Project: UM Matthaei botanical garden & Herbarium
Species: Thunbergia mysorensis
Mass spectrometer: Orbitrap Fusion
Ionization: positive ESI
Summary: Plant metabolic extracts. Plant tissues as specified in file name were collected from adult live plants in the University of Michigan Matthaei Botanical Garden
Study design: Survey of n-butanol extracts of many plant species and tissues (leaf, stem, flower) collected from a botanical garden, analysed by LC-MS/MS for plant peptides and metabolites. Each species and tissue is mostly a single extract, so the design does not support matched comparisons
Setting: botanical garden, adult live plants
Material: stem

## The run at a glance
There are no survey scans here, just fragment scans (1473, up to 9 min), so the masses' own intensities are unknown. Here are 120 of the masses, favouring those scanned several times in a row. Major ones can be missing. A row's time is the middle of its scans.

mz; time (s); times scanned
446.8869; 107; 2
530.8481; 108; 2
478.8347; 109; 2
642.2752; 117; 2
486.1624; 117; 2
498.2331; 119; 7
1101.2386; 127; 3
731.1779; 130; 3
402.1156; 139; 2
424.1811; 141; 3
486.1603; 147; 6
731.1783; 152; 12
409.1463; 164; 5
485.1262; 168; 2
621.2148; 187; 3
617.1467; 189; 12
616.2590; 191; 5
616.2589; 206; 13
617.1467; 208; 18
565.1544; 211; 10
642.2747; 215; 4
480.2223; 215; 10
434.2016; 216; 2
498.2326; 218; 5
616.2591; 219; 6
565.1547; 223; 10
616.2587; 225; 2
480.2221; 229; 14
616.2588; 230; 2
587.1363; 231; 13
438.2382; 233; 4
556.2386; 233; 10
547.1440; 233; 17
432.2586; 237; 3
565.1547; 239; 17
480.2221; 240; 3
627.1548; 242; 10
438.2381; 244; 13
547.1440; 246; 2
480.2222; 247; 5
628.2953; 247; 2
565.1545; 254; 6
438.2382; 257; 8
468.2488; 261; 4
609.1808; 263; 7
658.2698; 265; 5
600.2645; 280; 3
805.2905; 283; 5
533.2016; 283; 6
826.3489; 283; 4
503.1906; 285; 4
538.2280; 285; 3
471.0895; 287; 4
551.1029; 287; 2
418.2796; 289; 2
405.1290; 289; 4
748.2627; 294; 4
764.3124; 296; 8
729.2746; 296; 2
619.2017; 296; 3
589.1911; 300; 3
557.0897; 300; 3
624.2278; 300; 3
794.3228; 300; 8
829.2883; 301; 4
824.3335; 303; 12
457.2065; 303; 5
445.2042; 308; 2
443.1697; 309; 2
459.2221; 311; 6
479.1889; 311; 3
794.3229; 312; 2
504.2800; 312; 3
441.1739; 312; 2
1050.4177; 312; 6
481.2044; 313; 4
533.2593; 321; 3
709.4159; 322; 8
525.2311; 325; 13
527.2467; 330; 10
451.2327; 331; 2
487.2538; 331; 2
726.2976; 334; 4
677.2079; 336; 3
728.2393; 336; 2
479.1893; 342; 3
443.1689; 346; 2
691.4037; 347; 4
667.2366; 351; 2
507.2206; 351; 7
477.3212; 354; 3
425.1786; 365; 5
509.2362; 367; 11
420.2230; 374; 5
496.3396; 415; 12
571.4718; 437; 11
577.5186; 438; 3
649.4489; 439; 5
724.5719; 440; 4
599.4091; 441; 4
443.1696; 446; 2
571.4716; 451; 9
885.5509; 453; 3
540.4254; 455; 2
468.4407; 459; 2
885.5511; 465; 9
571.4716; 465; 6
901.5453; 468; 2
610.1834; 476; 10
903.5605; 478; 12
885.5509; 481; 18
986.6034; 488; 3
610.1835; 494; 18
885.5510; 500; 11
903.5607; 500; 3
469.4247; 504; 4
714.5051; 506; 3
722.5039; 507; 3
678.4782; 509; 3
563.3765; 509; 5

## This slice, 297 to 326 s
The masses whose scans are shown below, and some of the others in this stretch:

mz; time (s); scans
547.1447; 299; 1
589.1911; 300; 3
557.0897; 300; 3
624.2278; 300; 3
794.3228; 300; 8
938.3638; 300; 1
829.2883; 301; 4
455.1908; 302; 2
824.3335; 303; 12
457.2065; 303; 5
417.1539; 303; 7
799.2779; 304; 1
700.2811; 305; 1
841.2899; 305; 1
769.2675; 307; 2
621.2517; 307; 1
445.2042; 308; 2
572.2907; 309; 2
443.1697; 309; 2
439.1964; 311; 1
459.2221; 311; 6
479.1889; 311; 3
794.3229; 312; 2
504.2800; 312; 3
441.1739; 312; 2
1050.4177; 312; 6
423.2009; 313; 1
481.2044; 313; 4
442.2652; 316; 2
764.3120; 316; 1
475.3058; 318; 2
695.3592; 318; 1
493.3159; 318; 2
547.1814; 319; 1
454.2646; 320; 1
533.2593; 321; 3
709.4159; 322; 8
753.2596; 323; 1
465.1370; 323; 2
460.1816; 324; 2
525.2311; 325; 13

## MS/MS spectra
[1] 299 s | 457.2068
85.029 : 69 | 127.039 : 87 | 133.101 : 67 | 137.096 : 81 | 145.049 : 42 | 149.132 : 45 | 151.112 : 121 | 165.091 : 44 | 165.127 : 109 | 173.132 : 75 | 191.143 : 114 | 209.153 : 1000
Ion formula C22H33O10+; adduct and structure open. Likely class: Fatty Acyls.
Peaks: 85.029 = C4H5O2+ | 127.039 = C6H7O3+ | 133.101 = C10H13+ | 137.096 = C9H13O+ | 145.049 = C6H9O4+ | 149.132 = C11H17+ | 151.112 = C10H15O+ | 165.091 = C10H13O2+ | 165.127 = C11H17O+ | 173.132 = C13H17+ | 191.143 = C13H19O+ | 209.153 = C13H21O2+

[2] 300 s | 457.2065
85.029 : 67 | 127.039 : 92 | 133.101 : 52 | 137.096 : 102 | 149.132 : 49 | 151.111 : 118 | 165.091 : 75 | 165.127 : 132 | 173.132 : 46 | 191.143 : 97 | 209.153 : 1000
Ion formula C22H33O10+; adduct and structure open. Likely class: Fatty Acyls.
Peaks: 85.029 = C4H5O2+ | 127.039 = C6H7O3+ | 133.101 = C10H13+ | 137.096 = C9H13O+ | 149.132 = C11H17+ | 151.111 = C10H15O+ | 165.091 = C10H13O2+ | 165.127 = C11H17O+ | 173.132 = C13H17+ | 191.143 = C13H19O+ | 209.153 = C13H21O2+

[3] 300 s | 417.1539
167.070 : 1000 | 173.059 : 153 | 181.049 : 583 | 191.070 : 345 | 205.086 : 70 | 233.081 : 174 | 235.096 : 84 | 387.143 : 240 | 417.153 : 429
Ion formula C22H25O8+; adduct and structure open. Likely class: Furanoid lignans.
Peaks: 167.070 = C9H11O3+ | 173.059 = C11H9O2+ | 181.049 = C9H9O4+ | 191.070 = C11H11O3+ | 205.086 = C12H13O3+ | 233.081 = C13H13O4+ loss of C9H12O4 | 235.096 = C13H15O4+ loss of C9H10O4 | 387.143 = C21H23O7+ loss of CH2O | 417.153 = precursor

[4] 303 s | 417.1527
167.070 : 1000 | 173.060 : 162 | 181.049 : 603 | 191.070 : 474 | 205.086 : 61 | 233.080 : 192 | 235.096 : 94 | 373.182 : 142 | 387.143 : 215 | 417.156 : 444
Ion formula C22H25O8+; adduct and structure open. Likely class: Furanoid lignans.
Peaks: 167.070 = C9H11O3+ | 173.060 = C11H9O2+ | 181.049 = C9H9O4+ | 191.070 = C11H11O3+ | 205.086 = C12H13O3+ | 233.080 = C13H13O4+ loss of C9H12O4 | 235.096 = C13H15O4+ loss of C9H10O4 | 387.143 = C21H23O7+ loss of CH2O | 417.156 = precursor

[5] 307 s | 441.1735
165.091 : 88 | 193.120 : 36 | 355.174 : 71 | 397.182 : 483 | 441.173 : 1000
C19H30NaO10+; most likely C19H30O10 as [M+Na]+. No structure assigned.
Peaks: 165.091 = C10H13O2+ | 193.120 = C10H18NaO2+ | 397.182 = C18H30NaO8+ loss of CO2 | 441.173 = precursor

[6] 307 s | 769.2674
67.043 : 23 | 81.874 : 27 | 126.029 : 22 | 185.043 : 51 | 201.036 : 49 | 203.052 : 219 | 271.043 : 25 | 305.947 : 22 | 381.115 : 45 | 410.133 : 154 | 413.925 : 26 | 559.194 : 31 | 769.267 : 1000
C37H46NaO16+; most likely C37H46O16 as [M+Na]+. No structure assigned. Likely class: Lignan glycosides.
Peaks: 185.043 = C6H10NaO5+ | 201.036 = C6H10NaO6+ | 203.052 = C6H12NaO6+ | 271.043 = C9H12NaO8+ | 381.115 = C16H22NaO9+ | 410.133 = C21H23NaO7+• | 559.194 = C30H32NaO9+ | 769.267 = precursor

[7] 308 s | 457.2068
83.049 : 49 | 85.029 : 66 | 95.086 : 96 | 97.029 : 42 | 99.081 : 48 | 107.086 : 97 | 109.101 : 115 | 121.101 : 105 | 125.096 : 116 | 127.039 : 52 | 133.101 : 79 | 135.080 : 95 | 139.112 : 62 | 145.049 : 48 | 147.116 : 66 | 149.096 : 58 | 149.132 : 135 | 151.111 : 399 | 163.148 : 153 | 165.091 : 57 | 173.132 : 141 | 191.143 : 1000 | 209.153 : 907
Ion formula C22H33O10+; adduct and structure open.
Peaks: 83.049 = C5H7O+ | 85.029 = C4H5O2+ | 95.086 = C7H11+ | 97.029 = C5H5O2+ | 99.081 = C6H11O+ | 107.086 = C8H11+ | 109.101 = C8H13+ | 121.101 = C9H13+ | 125.096 = C8H13O+ | 127.039 = C6H7O3+ | 133.101 = C10H13+ | 135.080 = C9H11O+ | 139.112 = C9H15O+ | 145.049 = C6H9O4+ | 147.116 = C11H15+ | 149.096 = C10H13O+ | 149.132 = C11H17+ | 151.111 = C10H15O+ | 163.148 = C12H19+ | 165.091 = C10H13O2+ | 173.132 = C13H17+ | 191.143 = C13H19O+ | 209.153 = C13H21O2+

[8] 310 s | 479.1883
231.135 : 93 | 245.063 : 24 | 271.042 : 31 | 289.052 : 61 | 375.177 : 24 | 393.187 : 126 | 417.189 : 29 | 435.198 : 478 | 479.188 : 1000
C22H32NaO10+; most likely C22H32O10 as [M+Na]+. No structure assigned.
Chance of each structure for C22H32O10 [M+Na]+: CC1=CC(=O)CC(C)(C)C1C=CC(C)OC1OC(COC(=O)CC(=O)O)C(O)C(O)C1O (in silico), p=0.16 | not listed, p=0.84
Peaks: 231.135 = C13H20NaO2+ | 245.063 = C8H14NaO7+ | 271.042 = C9H12NaO8+ | 375.177 = C19H28NaO6+ loss of C3H4O4 | 393.187 = C19H30NaO7+ loss of C3H2O3 | 417.189 = C21H30NaO7+ loss of CH2O3 | 435.198 = C21H32NaO8+ loss of CO2 | 479.188 = precursor

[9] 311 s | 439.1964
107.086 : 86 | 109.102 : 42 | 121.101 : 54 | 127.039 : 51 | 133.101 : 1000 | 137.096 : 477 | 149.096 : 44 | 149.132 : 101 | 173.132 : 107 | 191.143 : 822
Ion formula C22H31O9+; adduct and structure open.
Peaks: 107.086 = C8H11+ | 109.102 = C8H13+ | 121.101 = C9H13+ | 127.039 = C6H7O3+ | 133.101 = C10H13+ | 137.096 = C9H13O+ | 149.096 = C10H13O+ | 149.132 = C11H17+ | 173.132 = C13H17+ | 191.143 = C13H19O+

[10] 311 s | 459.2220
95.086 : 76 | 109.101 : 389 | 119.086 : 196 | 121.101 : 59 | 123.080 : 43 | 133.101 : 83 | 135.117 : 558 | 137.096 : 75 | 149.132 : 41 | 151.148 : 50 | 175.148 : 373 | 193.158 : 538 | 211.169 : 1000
Tentatively CC1=CC(=O)CC(C)(C)C1CCC(C)OC1OC(COC(=O)CC(=O)O)C(O)C(O)C1O or a related isomer (C22H34O10, [M+H]+). Likely class: Fatty Acyls.
Peaks: 95.086 = C7H11+ | 109.101 = C8H13+ | 119.086 = C9H11+ | 121.101 = C9H13+ | 123.080 = C8H11O+ | 133.101 = C10H13+ | 135.117 = C10H15+ | 137.096 = C9H13O+ | 149.132 = C11H17+ | 151.148 = C11H19+ | 175.148 = C13H19+ | 193.158 = C13H21O+ | 211.169 = C13H23O2+

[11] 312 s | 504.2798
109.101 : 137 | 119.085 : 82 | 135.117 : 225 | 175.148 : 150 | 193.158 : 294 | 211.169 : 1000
C24H42NO10+; most likely C24H38O10 as [M+NH4]+. No structure assigned. Likely class: Fatty Acyls.
Peaks: 109.101 = C8H13+ | 119.085 = C9H11+ | 135.117 = C10H15+ | 175.148 = C13H19+ | 193.158 = C13H21O+ | 211.169 = C13H23O2+

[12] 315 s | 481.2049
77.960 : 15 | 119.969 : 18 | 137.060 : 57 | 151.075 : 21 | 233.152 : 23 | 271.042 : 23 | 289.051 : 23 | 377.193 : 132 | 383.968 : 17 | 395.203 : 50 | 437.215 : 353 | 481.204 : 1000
Appears at about the same time as scan 10, and together they fit one molecule, C22H34O10, as [M+H]+ there and [M+Na]+ here. So this ion is probably C22H34NaO10+.
Chance of each structure for C22H34O10 [M+Na]+: CC1=CC(=O)CC(C)(C)C1CCC(C)OC1OC(COC(=O)CC(=O)O)C(O)C(O)C1O, p=0.16 | not listed, p=0.84
Peaks: 137.060 = C8H9O2+ | 151.075 = C9H11O2+ | 233.152 = C13H22NaO2+ | 271.042 = C9H12NaO8+ | 377.193 = C19H30NaO6+ loss of C3H4O4 | 395.203 = C19H32NaO7+ loss of C3H2O3 | 437.215 = C21H34NaO8+ loss of CO2 | 481.204 = precursor

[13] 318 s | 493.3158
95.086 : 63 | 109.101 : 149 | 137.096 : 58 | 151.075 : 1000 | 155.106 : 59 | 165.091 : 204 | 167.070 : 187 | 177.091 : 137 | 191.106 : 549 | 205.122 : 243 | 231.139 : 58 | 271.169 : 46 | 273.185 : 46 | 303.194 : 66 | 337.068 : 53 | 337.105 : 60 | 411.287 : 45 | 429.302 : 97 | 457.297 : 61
C28H45O7+; most likely C28H44O7 as [M+H]+. No structure assigned. Likely class: Prenol lipids.
Peaks: 95.086 = C7H11+ | 109.101 = C8H13+ | 137.096 = C9H13O+ | 151.075 = C9H11O2+ | 155.106 = C9H15O2+ | 165.091 = C10H13O2+ | 167.070 = C9H11O3+ | 177.091 = C11H13O2+ | 191.106 = C12H15O2+ | 205.122 = C13H17O2+ | 231.139 = C15H19O2+ | 271.169 = C18H23O2+ | 273.185 = C18H25O2+

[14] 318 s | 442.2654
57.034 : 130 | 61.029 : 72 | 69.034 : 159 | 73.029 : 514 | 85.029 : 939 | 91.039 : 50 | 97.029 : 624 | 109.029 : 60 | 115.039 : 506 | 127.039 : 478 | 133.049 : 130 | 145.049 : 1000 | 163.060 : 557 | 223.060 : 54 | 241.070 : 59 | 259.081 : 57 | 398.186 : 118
Neutral formula C19H36O10 ([M+NH4]+); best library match 2-octoxy-6-[[(2S,3R,4S,5R)-3,4,5-trihydroxyoxan-2-yl]oxymethyl]oxane-3,4,5-triol, SMILES CCCCCCCCOC1OC(COC2OCC(O)C(O)C2O)C(O)C(O)C1O. Stereochemistry is not determined. Compound class: Fatty Acyls.
Peaks: 57.034 = C3H5O+ | 61.029 = C2H5O2+ | 69.034 = C4H5O+ | 73.029 = C3H5O2+ | 85.029 = C4H5O2+ | 91.039 = C3H7O3+ | 97.029 = C5H5O2+ | 109.029 = C6H5O2+ | 115.039 = C5H7O3+ | 127.039 = C6H7O3+ | 133.049 = C5H9O4+ | 145.049 = C6H9O4+ | 163.060 = C6H11O5+ | 223.060 = C11H11O5+ | 241.070 = C11H13O6+

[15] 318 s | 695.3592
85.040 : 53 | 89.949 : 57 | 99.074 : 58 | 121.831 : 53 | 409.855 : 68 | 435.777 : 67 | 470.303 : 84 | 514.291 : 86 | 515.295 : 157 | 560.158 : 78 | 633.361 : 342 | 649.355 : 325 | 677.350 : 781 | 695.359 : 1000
Tentative composition C34H56NaO13+. A better scan would help confirm this.
Peaks: 514.291 = C28H43NaO7+• | 633.361 = C33H54NaO10+ loss of CH2O3 | 649.355 = C33H54NaO11+ loss of CH2O2 | 677.350 = C34H54NaO12+ loss of H2O | 695.359 = precursor

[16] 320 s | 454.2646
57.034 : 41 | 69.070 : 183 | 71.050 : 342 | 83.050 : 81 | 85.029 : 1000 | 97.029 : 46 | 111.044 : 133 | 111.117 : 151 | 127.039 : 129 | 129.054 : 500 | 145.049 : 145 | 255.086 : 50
C20H40NO10+; most likely C20H36O10 as [M+NH4]+. No structure assigned. Likely class: Fatty Acyls.
Chance of each structure for C20H36O10 [M+NH4]+: C=CC(CCCCC)OC1OC(COC2OC(C)C(O)C(O)C2O)C(O)C(O)C1O, p=0.10 | not listed, p=0.90
Peaks: 57.034 = C3H5O+ | 69.070 = C5H9+ | 71.050 = C4H7O+ | 83.050 = C5H7O+ | 85.029 = C4H5O2+ | 97.029 = C5H5O2+ | 111.044 = C6H7O2+ | 111.117 = C8H15+ | 127.039 = C6H7O3+ | 129.054 = C6H9O3+ | 145.049 = C6H9O4+

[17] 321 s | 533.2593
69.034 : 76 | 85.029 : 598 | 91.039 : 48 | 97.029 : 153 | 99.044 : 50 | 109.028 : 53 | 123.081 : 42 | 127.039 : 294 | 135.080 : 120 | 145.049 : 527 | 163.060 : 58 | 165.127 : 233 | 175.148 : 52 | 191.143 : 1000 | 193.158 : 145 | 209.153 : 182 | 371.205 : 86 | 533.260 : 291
Ion formula C25H41O12+; adduct and structure open.
Peaks: 69.034 = C4H5O+ | 85.029 = C4H5O2+ | 91.039 = C3H7O3+ | 97.029 = C5H5O2+ | 99.044 = C5H7O2+ | 109.028 = C6H5O2+ | 123.081 = C8H11O+ | 127.039 = C6H7O3+ | 135.080 = C9H11O+ | 145.049 = C6H9O4+ | 163.060 = C6H11O5+ | 165.127 = C11H17O+ | 175.148 = C13H19+ | 191.143 = C13H19O+ | 193.158 = C13H21O+ | 209.153 = C13H21O2+ | 371.205 = C19H31O7+ loss of C6H10O5 | 533.260 = precursor

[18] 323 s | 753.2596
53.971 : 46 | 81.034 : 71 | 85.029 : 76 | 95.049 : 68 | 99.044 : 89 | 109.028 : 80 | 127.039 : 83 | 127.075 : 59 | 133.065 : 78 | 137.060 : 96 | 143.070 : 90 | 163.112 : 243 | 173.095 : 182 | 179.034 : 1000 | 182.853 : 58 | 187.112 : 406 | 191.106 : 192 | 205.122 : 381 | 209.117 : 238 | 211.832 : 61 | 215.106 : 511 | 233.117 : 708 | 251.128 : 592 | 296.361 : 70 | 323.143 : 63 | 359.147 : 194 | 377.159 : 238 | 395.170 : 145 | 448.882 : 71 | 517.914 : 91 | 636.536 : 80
Tentative composition C35H45O18+.
Peaks: 81.034 = C5H5O+ | 85.029 = C4H5O2+ | 95.049 = C6H7O+ | 99.044 = C5H7O2+ | 109.028 = C6H5O2+ | 127.039 = C6H7O3+ | 127.075 = C7H11O2+ | 133.065 = C9H9O+ | 137.060 = C8H9O2+ | 143.070 = C7H11O3+ | 163.112 = C11H15O+ | 173.095 = C12H13O+ | 179.034 = C9H7O4+ | 187.112 = C13H15O+ | 191.106 = C12H15O2+ | 205.122 = C13H17O2+ | 209.117 = C12H17O3+ | 215.106 = C14H15O2+ | 233.117 = C14H17O3+ | 251.128 = C14H19O4+ | 323.143 = C24H19O+ | 377.159 = C20H25O7+ | 395.170 = C20H27O8+

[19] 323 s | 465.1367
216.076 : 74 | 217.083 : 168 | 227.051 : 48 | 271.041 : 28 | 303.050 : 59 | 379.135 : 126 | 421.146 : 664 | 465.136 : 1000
C20H26NaO11+; most likely C20H26O11 as [M+Na]+. No structure assigned.
Chance of each structure for C20H26O11 [M+Na]+: CC=Cc1cc(OC)c(OC2OC(COC(=O)CC(=O)O)C(O)C(O)C2O)c(OC)c1 (in silico), p=0.18 | not listed, p=0.82
Peaks: 216.076 = C11H13NaO3+• | 217.083 = C11H14NaO3+ | 379.135 = C17H24NaO8+ loss of C3H2O3 | 421.146 = C19H26NaO9+ loss of CO2 | 465.136 = precursor

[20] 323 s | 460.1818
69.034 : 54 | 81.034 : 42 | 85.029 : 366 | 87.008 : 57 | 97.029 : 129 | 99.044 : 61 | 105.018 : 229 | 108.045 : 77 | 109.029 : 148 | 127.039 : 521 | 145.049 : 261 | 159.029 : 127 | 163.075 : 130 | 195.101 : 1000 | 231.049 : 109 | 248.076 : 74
Elutes with scan 19, and the two masses fit one molecule, C20H26O11, as [M+Na]+ there and [M+NH4]+ here. The ion is then C20H30NO11+.
Chance of each structure for C20H26O11 [M+NH4]+: C=CCc1cc(OC)c(OC2OC(COC(=O)CC(=O)O)C(O)C(O)C2O)c(OC)c1 (in silico), p=0.11 | not listed, p=0.89
Peaks: 69.034 = C4H5O+ | 81.034 = C5H5O+ | 85.029 = C4H5O2+ | 87.008 = C3H3O3+ | 97.029 = C5H5O2+ | 99.044 = C5H7O2+ | 105.018 = C3H5O4+ | 109.029 = C6H5O2+ | 127.039 = C6H7O3+ | 145.049 = C6H9O4+ | 159.029 = C6H7O5+ | 163.075 = C10H11O2+ | 195.101 = C11H15O3+ | 231.049 = C9H11O7+ | 248.076 = C9H14NO7+

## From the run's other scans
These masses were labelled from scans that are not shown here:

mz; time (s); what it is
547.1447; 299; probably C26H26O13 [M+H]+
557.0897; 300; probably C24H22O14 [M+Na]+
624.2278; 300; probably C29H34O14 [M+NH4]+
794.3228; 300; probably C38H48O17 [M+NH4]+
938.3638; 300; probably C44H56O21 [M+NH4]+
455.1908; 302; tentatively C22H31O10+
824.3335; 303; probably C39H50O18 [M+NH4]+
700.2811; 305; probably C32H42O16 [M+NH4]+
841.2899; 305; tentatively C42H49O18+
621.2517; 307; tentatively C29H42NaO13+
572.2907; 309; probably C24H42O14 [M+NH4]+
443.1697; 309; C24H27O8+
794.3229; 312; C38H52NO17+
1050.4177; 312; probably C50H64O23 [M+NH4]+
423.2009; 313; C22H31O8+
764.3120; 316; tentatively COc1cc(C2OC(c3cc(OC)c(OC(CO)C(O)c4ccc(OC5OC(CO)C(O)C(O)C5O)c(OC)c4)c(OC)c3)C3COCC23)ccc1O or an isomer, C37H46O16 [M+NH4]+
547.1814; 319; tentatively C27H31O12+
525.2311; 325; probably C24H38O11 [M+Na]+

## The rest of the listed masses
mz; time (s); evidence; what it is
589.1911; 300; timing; probably [M+H-H2O]+ of the molecule that gives 624.2278 (C29H34O14)
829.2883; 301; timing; probably [M+Na]+ of the molecule that gives 824.3335 (C39H50O18)
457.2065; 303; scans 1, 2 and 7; C22H33O10+
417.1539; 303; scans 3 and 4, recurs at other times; C22H25O8+ (perhaps background, or a peak's tail)
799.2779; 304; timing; probably [M+Na]+ of the molecule that gives 794.3228 (C38H48O17)
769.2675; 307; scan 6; probably C37H46O16 [M+Na]+
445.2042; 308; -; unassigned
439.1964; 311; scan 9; C22H31O9+
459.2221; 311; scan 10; tentatively CC1=CC(=O)CC(C)(C)C1CCC(C)OC1OC(COC(=O)CC(=O)O)C(O)C(O)C1O or an isomer, C22H34O10 [M+H]+
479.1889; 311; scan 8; probably C22H32O10 [M+Na]+
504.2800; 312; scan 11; probably C24H38O10 [M+NH4]+
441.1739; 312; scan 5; probably C19H30O10 [M+Na]+
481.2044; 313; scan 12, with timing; probably [M+Na]+ of the molecule that gives 459.2221 (C22H34O10)
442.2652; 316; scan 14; putatively 2-octoxy-6-[[(2S,3R,4S,5R)-3,4,5-trihydroxyoxan-2-yl]oxymethyl]oxane-3,4,5-triol or an isomer, C19H36O10 [M+NH4]+
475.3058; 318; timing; probably [M+H-H2O]+ of the molecule that gives 493.3159 (C28H44O7)
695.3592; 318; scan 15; tentatively C34H56NaO13+
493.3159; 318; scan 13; probably C28H44O7 [M+H]+
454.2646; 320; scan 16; probably C20H36O10 [M+NH4]+
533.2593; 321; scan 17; C25H41O12+
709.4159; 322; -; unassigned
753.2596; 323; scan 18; tentatively C35H45O18+
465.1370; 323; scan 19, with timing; probably [M+Na]+ of the molecule that gives 460.1816 (C20H26O11)
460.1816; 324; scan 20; probably C20H26O11 [M+NH4]+

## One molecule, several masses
- At 300 s, 2 masses probably come from one molecule, C29H34O14: 624.2278 [M+NH4]+ and 589.1911 [M+H-H2O]+.
- At 300 s, 2 masses probably come from one molecule, C38H48O17: 794.3228 [M+NH4]+ and 799.2779 [M+Na]+.
- At 303 s, 2 masses probably come from one molecule, C39H50O18: 824.3335 [M+NH4]+ and 829.2883 [M+Na]+.
- At 311 s, 2 masses probably come from one molecule, tentatively CC1=CC(=O)CC(C)(C)C1CCC(C)OC1OC(COC(=O)CC(=O)O)C(O)C(O)C1O or an isomer (C22H34O10): 459.2221 [M+H]+ and 481.2044 [M+Na]+.
- At 318 s, 2 masses probably come from one molecule, C28H44O7: 493.3159 [M+H]+ and 475.3058 [M+H-H2O]+.
- At 324 s, 2 masses probably come from one molecule, C20H26O11: 460.1816 [M+NH4]+ and 465.1370 [M+Na]+.